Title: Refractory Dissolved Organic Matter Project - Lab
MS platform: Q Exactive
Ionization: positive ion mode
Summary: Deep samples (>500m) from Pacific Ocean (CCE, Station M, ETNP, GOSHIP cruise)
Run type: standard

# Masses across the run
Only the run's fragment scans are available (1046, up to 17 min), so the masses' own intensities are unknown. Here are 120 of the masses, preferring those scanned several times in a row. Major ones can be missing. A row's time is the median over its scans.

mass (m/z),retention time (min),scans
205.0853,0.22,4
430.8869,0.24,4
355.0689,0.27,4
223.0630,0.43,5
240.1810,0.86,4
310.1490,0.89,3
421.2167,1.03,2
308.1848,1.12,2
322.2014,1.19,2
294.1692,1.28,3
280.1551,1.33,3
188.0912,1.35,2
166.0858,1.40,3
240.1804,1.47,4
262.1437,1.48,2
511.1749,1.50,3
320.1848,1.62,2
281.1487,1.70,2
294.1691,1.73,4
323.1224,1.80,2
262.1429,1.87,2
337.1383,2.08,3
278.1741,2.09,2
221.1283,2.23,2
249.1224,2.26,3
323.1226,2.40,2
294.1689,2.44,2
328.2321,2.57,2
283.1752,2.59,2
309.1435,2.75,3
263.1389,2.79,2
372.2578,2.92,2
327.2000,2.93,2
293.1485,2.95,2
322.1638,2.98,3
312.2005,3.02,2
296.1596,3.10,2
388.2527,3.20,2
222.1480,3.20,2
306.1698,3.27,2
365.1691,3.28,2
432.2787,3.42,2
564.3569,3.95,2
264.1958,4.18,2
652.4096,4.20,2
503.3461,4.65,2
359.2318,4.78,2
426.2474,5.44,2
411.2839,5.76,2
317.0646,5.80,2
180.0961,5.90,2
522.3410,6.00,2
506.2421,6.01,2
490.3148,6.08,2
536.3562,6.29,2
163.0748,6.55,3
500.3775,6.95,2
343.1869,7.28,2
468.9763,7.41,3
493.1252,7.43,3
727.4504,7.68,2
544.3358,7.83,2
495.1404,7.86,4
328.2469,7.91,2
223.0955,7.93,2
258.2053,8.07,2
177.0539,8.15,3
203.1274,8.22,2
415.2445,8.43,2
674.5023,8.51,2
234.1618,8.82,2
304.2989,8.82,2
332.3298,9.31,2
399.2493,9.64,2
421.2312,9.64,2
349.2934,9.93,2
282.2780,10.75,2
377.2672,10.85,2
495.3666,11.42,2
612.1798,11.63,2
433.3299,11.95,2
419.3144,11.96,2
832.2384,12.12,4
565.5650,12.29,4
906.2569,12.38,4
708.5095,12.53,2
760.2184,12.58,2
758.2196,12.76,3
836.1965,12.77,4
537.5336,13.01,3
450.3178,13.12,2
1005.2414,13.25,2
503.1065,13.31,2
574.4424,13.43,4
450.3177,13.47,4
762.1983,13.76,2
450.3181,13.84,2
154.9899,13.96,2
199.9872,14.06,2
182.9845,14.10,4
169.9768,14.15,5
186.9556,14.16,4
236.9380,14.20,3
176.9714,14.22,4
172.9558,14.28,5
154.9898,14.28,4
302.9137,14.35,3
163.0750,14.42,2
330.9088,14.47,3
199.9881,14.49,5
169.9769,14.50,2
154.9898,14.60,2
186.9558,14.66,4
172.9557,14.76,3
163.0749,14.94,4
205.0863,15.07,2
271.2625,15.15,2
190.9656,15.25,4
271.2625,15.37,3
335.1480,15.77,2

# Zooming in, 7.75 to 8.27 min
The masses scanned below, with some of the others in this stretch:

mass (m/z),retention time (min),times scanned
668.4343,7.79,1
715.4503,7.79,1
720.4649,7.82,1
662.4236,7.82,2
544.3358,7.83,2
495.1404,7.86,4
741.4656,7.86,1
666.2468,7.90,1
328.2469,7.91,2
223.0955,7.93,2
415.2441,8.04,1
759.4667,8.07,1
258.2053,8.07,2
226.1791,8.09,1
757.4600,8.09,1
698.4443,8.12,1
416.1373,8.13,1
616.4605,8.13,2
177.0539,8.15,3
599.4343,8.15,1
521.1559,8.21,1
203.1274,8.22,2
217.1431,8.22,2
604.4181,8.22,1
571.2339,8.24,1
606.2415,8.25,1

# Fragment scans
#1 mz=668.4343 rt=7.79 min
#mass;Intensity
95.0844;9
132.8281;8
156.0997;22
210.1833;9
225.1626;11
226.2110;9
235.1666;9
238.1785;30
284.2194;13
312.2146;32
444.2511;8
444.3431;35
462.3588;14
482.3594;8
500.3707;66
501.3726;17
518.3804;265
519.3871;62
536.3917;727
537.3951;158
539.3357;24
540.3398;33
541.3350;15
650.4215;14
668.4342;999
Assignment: Best formula C36H61NO10 as [M+H]+; not identified further.
Peaks:
- 668.4342 precursor
- 536.3917 C31H54NO6+ (loss of C5H8O4)
- 519.3871 C28H55O8+ (loss of C8H7NO2)
- 518.3804 C31H52NO5+ (loss of C5H10O5)
- 500.3707 C31H50NO4+ (loss of C5H12O6)
- 444.3431 C28H46NO3+
- 312.2146 C17H30NO4+
- 238.1785 C14H24NO2+

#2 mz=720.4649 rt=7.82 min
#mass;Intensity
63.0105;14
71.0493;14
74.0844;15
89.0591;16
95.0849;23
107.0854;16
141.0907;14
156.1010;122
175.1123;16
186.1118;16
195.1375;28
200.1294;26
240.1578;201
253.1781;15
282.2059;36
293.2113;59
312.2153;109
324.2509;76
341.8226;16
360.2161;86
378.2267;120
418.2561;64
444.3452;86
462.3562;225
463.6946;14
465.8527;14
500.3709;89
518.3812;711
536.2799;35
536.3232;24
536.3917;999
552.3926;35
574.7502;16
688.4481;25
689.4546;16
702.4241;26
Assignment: Candidate ion formulas, none certain: C40H66NO10+ 0.71. If C40H66NO10+: peaks explained: 536.3917 C31H54NO6+, 518.3812 C31H52NO5+, 500.3709 C31H50NO4+, 462.3562 C28H48NO4+, 444.3452 C28H46NO3+, 418.2561 C24H36NO5+, 378.2267 C21H32NO5+, 360.2161 C21H30NO4+, 324.2509 C19H34NO3+, 312.2153 C17H30NO4+, 240.1578 C13H22NO3+, 156.1010 C8H14NO2+. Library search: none.

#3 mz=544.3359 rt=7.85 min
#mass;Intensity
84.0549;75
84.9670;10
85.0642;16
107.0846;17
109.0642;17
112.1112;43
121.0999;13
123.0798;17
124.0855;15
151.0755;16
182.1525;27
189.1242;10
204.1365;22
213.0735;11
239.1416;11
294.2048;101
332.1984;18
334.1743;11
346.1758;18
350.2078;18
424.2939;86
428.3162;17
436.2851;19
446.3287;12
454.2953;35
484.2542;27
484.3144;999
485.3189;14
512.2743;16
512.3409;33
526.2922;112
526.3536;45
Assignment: Tentative composition C30H46N3O6+.
Peaks:
- 484.3144 C28H42N3O4+ (loss of C2H4O2)
- 424.2939 C26H38N3O2+ (loss of C4H8O4)
- 294.2048 C17H28NO3+
- 112.1112 C7H14N+
- 84.0549 C3H6N3+

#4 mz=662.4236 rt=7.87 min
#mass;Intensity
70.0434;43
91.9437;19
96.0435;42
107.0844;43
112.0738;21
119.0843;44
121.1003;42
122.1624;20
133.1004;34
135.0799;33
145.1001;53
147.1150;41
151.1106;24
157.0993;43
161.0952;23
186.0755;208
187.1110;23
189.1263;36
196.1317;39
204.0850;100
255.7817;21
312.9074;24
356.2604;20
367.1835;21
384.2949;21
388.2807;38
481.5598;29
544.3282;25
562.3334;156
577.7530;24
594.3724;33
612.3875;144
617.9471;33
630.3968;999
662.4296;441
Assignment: Tentative composition C37H60NO9+.
Peaks:
- 662.4296 precursor
- 630.3968 C36H56NO8+ (loss of CH4O)
- 612.3875 C36H54NO7+
- 562.3334 C31H48NO8+ (loss of C6H12O)
- 204.0850 C8H14NO5+
- 186.0755 C8H12NO4+
- 145.1001 C11H13+
- 121.1003 C9H13+
- 119.0843 C9H11+
- 107.0844 C8H11+
- 96.0435 C5H6NO+

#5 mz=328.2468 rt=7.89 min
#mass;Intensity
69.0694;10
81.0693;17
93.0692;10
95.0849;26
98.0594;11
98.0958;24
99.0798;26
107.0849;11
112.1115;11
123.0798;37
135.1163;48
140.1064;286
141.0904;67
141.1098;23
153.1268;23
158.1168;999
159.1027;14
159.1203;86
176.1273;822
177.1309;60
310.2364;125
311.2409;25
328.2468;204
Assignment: C18H33NO4, [M+H]+, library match (level 2). SMILES CC(C)CC1NC(=O)CCCCCCCC(C)OC(=O)CC1O.
Peaks:
- 328.2468 precursor
- 310.2364 C18H32NO3+ (loss of H2O)
- 176.1273 C8H18NO3+ (loss of C10H16O)
- 158.1168 C8H16NO2+ (loss of C10H18O2)
- 140.1064 C8H14NO+ (loss of C10H20O3)
- 135.1163 C10H15+ (loss of C8H19NO4)
- 123.0798 C8H11O+
- 112.1115 C7H14N+
- 107.0849 C8H11+

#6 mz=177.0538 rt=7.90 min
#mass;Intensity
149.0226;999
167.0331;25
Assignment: Composition C10H9O3+; not identified further. May be an in-source fragment.
Peaks:
- 149.0226 C8H5O3+ (loss of C2H4)

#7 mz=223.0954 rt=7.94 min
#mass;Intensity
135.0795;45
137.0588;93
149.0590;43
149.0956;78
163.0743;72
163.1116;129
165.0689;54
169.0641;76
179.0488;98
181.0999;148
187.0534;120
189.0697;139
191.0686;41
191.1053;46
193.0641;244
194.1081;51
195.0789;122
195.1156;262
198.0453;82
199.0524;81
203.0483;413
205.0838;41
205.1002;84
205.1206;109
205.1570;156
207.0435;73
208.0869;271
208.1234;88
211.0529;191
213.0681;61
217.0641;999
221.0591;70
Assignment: Composition C12H15O4+; not identified further. This scan alone may not settle the call.

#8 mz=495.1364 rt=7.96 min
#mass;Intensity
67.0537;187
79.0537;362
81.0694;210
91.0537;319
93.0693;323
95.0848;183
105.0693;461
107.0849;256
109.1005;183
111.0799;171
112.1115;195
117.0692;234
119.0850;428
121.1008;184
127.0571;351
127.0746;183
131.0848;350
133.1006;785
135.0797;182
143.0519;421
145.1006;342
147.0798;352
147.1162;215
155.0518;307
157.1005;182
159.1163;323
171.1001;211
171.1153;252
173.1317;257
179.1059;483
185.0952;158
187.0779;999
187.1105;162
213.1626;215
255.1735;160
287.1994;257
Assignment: Low-mass fragments fit 173.1317 C13H17+, 171.1153 C13H15+, 159.1163 C12H15+, 157.1005 C12H13+, 147.1162 C11H15+, 145.1006 C11H13+, 135.0797 C9H11O+, 133.1006 C10H13+, 131.0848 C10H11+, 127.0746 C7H11O2+, 121.1008 C9H13+, 119.0850 C9H11+, 117.0692 C9H9+, 112.1115 C7H14N+, 111.0799 C7H11O+, 109.1005 C8H13+, 107.0849 C8H11+, 105.0693 C8H9+, 95.0848 C7H11+, 93.0693 C7H9+, 91.0537 C7H7+, 81.0694 C6H9+, 79.0537 C6H7+, 67.0537 C5H7+. Possible markers: 91.0537 (benzyl or tropylium). Candidate ion formulas, none certain: C24H28N2NaO4S2+ 0.09. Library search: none.

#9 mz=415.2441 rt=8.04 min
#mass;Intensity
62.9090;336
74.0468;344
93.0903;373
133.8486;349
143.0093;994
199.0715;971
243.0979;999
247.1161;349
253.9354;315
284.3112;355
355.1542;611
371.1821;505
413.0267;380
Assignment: Tentatively bis(2-butoxyethyl) 2-(3-hydroxybutoxy)ethyl phosphate, CCCCOCCOP(=O)(OCCOCCCC)OCCOCCC(C)O or a related isomer (C18H39O8P, [M+H]+).
Possible structures for C18H39O8P [M+H]+ (probability):
- bis(2-butoxyethyl) 2-(3-hydroxybutoxy)ethyl phosphate, CCCCOCCOP(=O)(OCCOCCCC)OCCOCCC(C)O (0.39)
- 2-(2-butoxyethoxy)ethyl bis(2-propoxyethyl) phosphate, CCCCOCCOCCOP(=O)(OCCOCCC)OCCOCCC (0.03)
- not listed (0.58)
Peaks:
- 371.1821 C15H32O8P+ (loss of C3H8)
- 243.0979 C8H20O6P+ (loss of C10H20O2)
- 199.0715 C6H16O5P+
- 143.0093 C2H8O5P+

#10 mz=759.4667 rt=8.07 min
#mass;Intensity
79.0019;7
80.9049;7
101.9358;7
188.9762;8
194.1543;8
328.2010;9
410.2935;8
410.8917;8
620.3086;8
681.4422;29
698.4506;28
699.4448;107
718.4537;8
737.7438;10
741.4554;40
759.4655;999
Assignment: Precursor loses H2O to 741.4554, C2H4O2 to 699.4448. Candidate ion formulas, none certain: C44H63N4O7+ 0.22. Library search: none.

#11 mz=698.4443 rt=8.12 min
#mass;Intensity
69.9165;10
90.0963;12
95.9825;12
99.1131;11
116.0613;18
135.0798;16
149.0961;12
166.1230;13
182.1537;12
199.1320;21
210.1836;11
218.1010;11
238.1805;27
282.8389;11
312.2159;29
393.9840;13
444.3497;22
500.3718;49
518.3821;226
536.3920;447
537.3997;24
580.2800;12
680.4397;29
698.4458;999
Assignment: Precursor loses C6H10O5 to 536.3920, C6H12O6 to 518.3821. Formula: undetermined. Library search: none.

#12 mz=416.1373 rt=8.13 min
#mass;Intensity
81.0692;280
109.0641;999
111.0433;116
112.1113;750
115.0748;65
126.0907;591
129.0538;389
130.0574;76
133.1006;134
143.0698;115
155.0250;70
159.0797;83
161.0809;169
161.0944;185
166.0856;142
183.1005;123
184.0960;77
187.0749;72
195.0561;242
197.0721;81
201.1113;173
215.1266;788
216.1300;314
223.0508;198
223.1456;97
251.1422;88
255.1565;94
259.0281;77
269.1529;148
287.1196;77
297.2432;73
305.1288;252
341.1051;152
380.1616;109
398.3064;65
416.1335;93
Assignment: Tentative composition C20H28Cl2NO4+.
Peaks:
- 416.1335 precursor
- 380.1616 C20H27ClNO4+ (loss of HCl)
- 341.1051 C18H23Cl2O2+ (loss of C2H5NO2)
- 305.1288 C18H22ClO2+ (loss of C2H6ClNO2)
- 269.1529 C18H21O2+
- 259.0281 C12H13Cl2O2+ (loss of C8H15NO2)
- 251.1422 C18H19O+
- 223.1456 C11H24ClO2+ (loss of C9H4ClNO2)
- 223.0508 C12H12ClO2+ (loss of C8H16ClNO2)
- 215.1266 C11H19O4+
- 201.1113 C10H17O4+
- 197.0721 C11H14ClO+
- 195.0561 C11H12ClO+
- 187.0749 C12H11O2+
- 184.0960 C9H14NO3+
- 183.1005 C10H15O3+
- 166.0856 C9H12NO2+
- 161.0944 C11H13O+
- 161.0809 C7H13O4+
- 159.0797 C11H11O+
- 155.0250 C8H8ClO+
- 143.0698 C7H11O3+
- 133.1006 C10H13+
- 129.0538 C6H9O3+
- 126.0907 C7H12NO+
- 115.0748 C6H11O2+
- 112.1113 C7H14N+
- 111.0433 C6H7O2+
- 109.0641 C7H9O+
- 81.0692 C6H9+

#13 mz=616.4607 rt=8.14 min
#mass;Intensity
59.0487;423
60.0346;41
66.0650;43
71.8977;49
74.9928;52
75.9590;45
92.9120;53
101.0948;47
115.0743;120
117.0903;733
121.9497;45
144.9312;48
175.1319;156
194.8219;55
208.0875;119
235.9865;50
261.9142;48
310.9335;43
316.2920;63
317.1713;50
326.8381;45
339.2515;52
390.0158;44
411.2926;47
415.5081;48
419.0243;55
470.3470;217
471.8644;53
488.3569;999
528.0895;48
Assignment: Composition C30H66NO11+; not identified further. Class: Organooxygen compounds. This scan alone may not settle the call.
Peaks:
- 411.2926 C20H43O8+
- 208.0875 C15H12O+•
- 175.1319 C9H19O3+
- 117.0903 C6H13O2+
- 115.0743 C6H11O2+
- 101.0948 C6H13O+
- 59.0487 C3H7O+

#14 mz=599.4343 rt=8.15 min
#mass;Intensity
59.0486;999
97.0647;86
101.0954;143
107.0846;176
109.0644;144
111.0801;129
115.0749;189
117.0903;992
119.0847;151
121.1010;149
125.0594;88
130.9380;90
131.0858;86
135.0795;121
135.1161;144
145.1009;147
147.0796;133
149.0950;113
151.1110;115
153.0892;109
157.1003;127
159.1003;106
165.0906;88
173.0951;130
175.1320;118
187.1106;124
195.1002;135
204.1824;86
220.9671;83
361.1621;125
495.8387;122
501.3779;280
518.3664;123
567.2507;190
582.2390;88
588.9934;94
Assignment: [M+H]+ of C30H62O11, probably PPG (10), CC(O)COC(C)COC(C)COC(C)COC(C)COC(C)COC(C)COC(C)COC(C)COC(C)CO. Class: Organooxygen compounds.
Possible structures for C30H62O11 [M+H]+ (probability):
- PPG (10), CC(O)COC(C)COC(C)COC(C)COC(C)COC(C)COC(C)COC(C)COC(C)COC(C)CO (0.75)
- CC(O)COC(C)COC(C)COC(C)COC(C)COCC(C)OCC(C)OCC(C)OCC(C)OCC(C)O (0.08)
- not listed (0.17)
Peaks:
- 195.1002 C11H15O3+
- 187.1106 C13H15O+
- 175.1320 C9H19O3+
- 173.0951 C12H13O+
- 165.0906 C10H13O2+
- 159.1003 C8H15O3+
- 157.1003 C12H13+
- 153.0892 C9H13O2+
- 151.1110 C10H15O+
- 149.0950 C10H13O+
- 147.0796 C10H11O+
- 145.1009 C11H13+
- 135.1161 C10H15+
- 135.0795 C9H11O+
- 131.0858 C10H11+
- 125.0594 C7H9O2+
- 121.1010 C9H13+
- 119.0847 C9H11+
- 117.0903 C6H13O2+
- 115.0749 C6H11O2+
- 111.0801 C7H11O+
- 109.0644 C7H9O+
- 107.0846 C8H11+
- 101.0954 C6H13O+
- 97.0647 C6H9O+
- 59.0486 C3H7O+

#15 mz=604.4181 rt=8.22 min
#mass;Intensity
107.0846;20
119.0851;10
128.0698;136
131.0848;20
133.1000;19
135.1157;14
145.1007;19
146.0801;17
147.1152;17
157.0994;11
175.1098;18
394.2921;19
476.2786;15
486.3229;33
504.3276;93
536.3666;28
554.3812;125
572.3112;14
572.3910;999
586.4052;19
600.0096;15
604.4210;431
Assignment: Composition C35H58NO7+; not identified further.
Peaks:
- 604.4210 precursor
- 572.3910 C34H54NO6+ (loss of CH4O)
- 554.3812 C34H52NO5+
- 504.3276 C29H46NO6+ (loss of C6H12O)
- 128.0698 C6H10NO2+

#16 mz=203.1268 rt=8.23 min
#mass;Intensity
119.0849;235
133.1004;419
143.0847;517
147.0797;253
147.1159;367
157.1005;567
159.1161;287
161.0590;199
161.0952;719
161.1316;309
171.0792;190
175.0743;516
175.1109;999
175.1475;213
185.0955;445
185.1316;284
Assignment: Tentative composition C10H19O4+. May be an in-source fragment.

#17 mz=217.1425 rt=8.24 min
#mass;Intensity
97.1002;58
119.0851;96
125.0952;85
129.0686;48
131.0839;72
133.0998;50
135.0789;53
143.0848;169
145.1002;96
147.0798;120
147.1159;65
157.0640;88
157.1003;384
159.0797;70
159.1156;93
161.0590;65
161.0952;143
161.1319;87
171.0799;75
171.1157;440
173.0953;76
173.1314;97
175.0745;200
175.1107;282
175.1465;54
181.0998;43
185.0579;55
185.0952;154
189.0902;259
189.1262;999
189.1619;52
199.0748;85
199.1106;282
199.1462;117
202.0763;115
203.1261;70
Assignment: C11H21O4+; most likely C11H20O4 as [M+H]+. No structure assigned.

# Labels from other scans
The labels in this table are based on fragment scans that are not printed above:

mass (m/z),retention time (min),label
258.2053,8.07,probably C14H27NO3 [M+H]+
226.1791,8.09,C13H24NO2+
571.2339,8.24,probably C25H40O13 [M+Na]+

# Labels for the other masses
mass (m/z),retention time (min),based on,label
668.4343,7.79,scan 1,probably C36H61NO10 [M+H]+
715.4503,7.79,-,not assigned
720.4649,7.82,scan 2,not assigned
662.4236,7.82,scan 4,tentatively C37H60NO9+
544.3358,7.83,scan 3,tentatively C30H46N3O6+
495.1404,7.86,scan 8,not assigned
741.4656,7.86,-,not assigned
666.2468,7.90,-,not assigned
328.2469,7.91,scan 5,"putatively CC(C)CC1NC(=O)CCCCCCCC(C)OC(=O)CC1O, C18H33NO4 [M+H]+"
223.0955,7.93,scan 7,probably C12H15O4+
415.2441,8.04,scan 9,"tentatively bis(2-butoxyethyl) 2-(3-hydroxybutoxy)ethyl phosphate or an isomer, C18H39O8P [M+H]+, usually a lab contaminant"
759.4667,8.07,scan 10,not assigned
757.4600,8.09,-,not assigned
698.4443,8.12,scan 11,not assigned
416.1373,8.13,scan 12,tentatively C20H28Cl2NO4+
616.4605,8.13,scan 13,probably C30H66NO11+
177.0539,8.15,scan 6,C10H9O3+
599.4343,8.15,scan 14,"likely PPG (10), C30H62O11 [M+H]+, usually a lab contaminant"
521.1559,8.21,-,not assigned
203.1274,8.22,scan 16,tentatively C10H19O4+
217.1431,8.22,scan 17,probably C11H20O4 [M+H]+
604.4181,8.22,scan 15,C35H58NO7+
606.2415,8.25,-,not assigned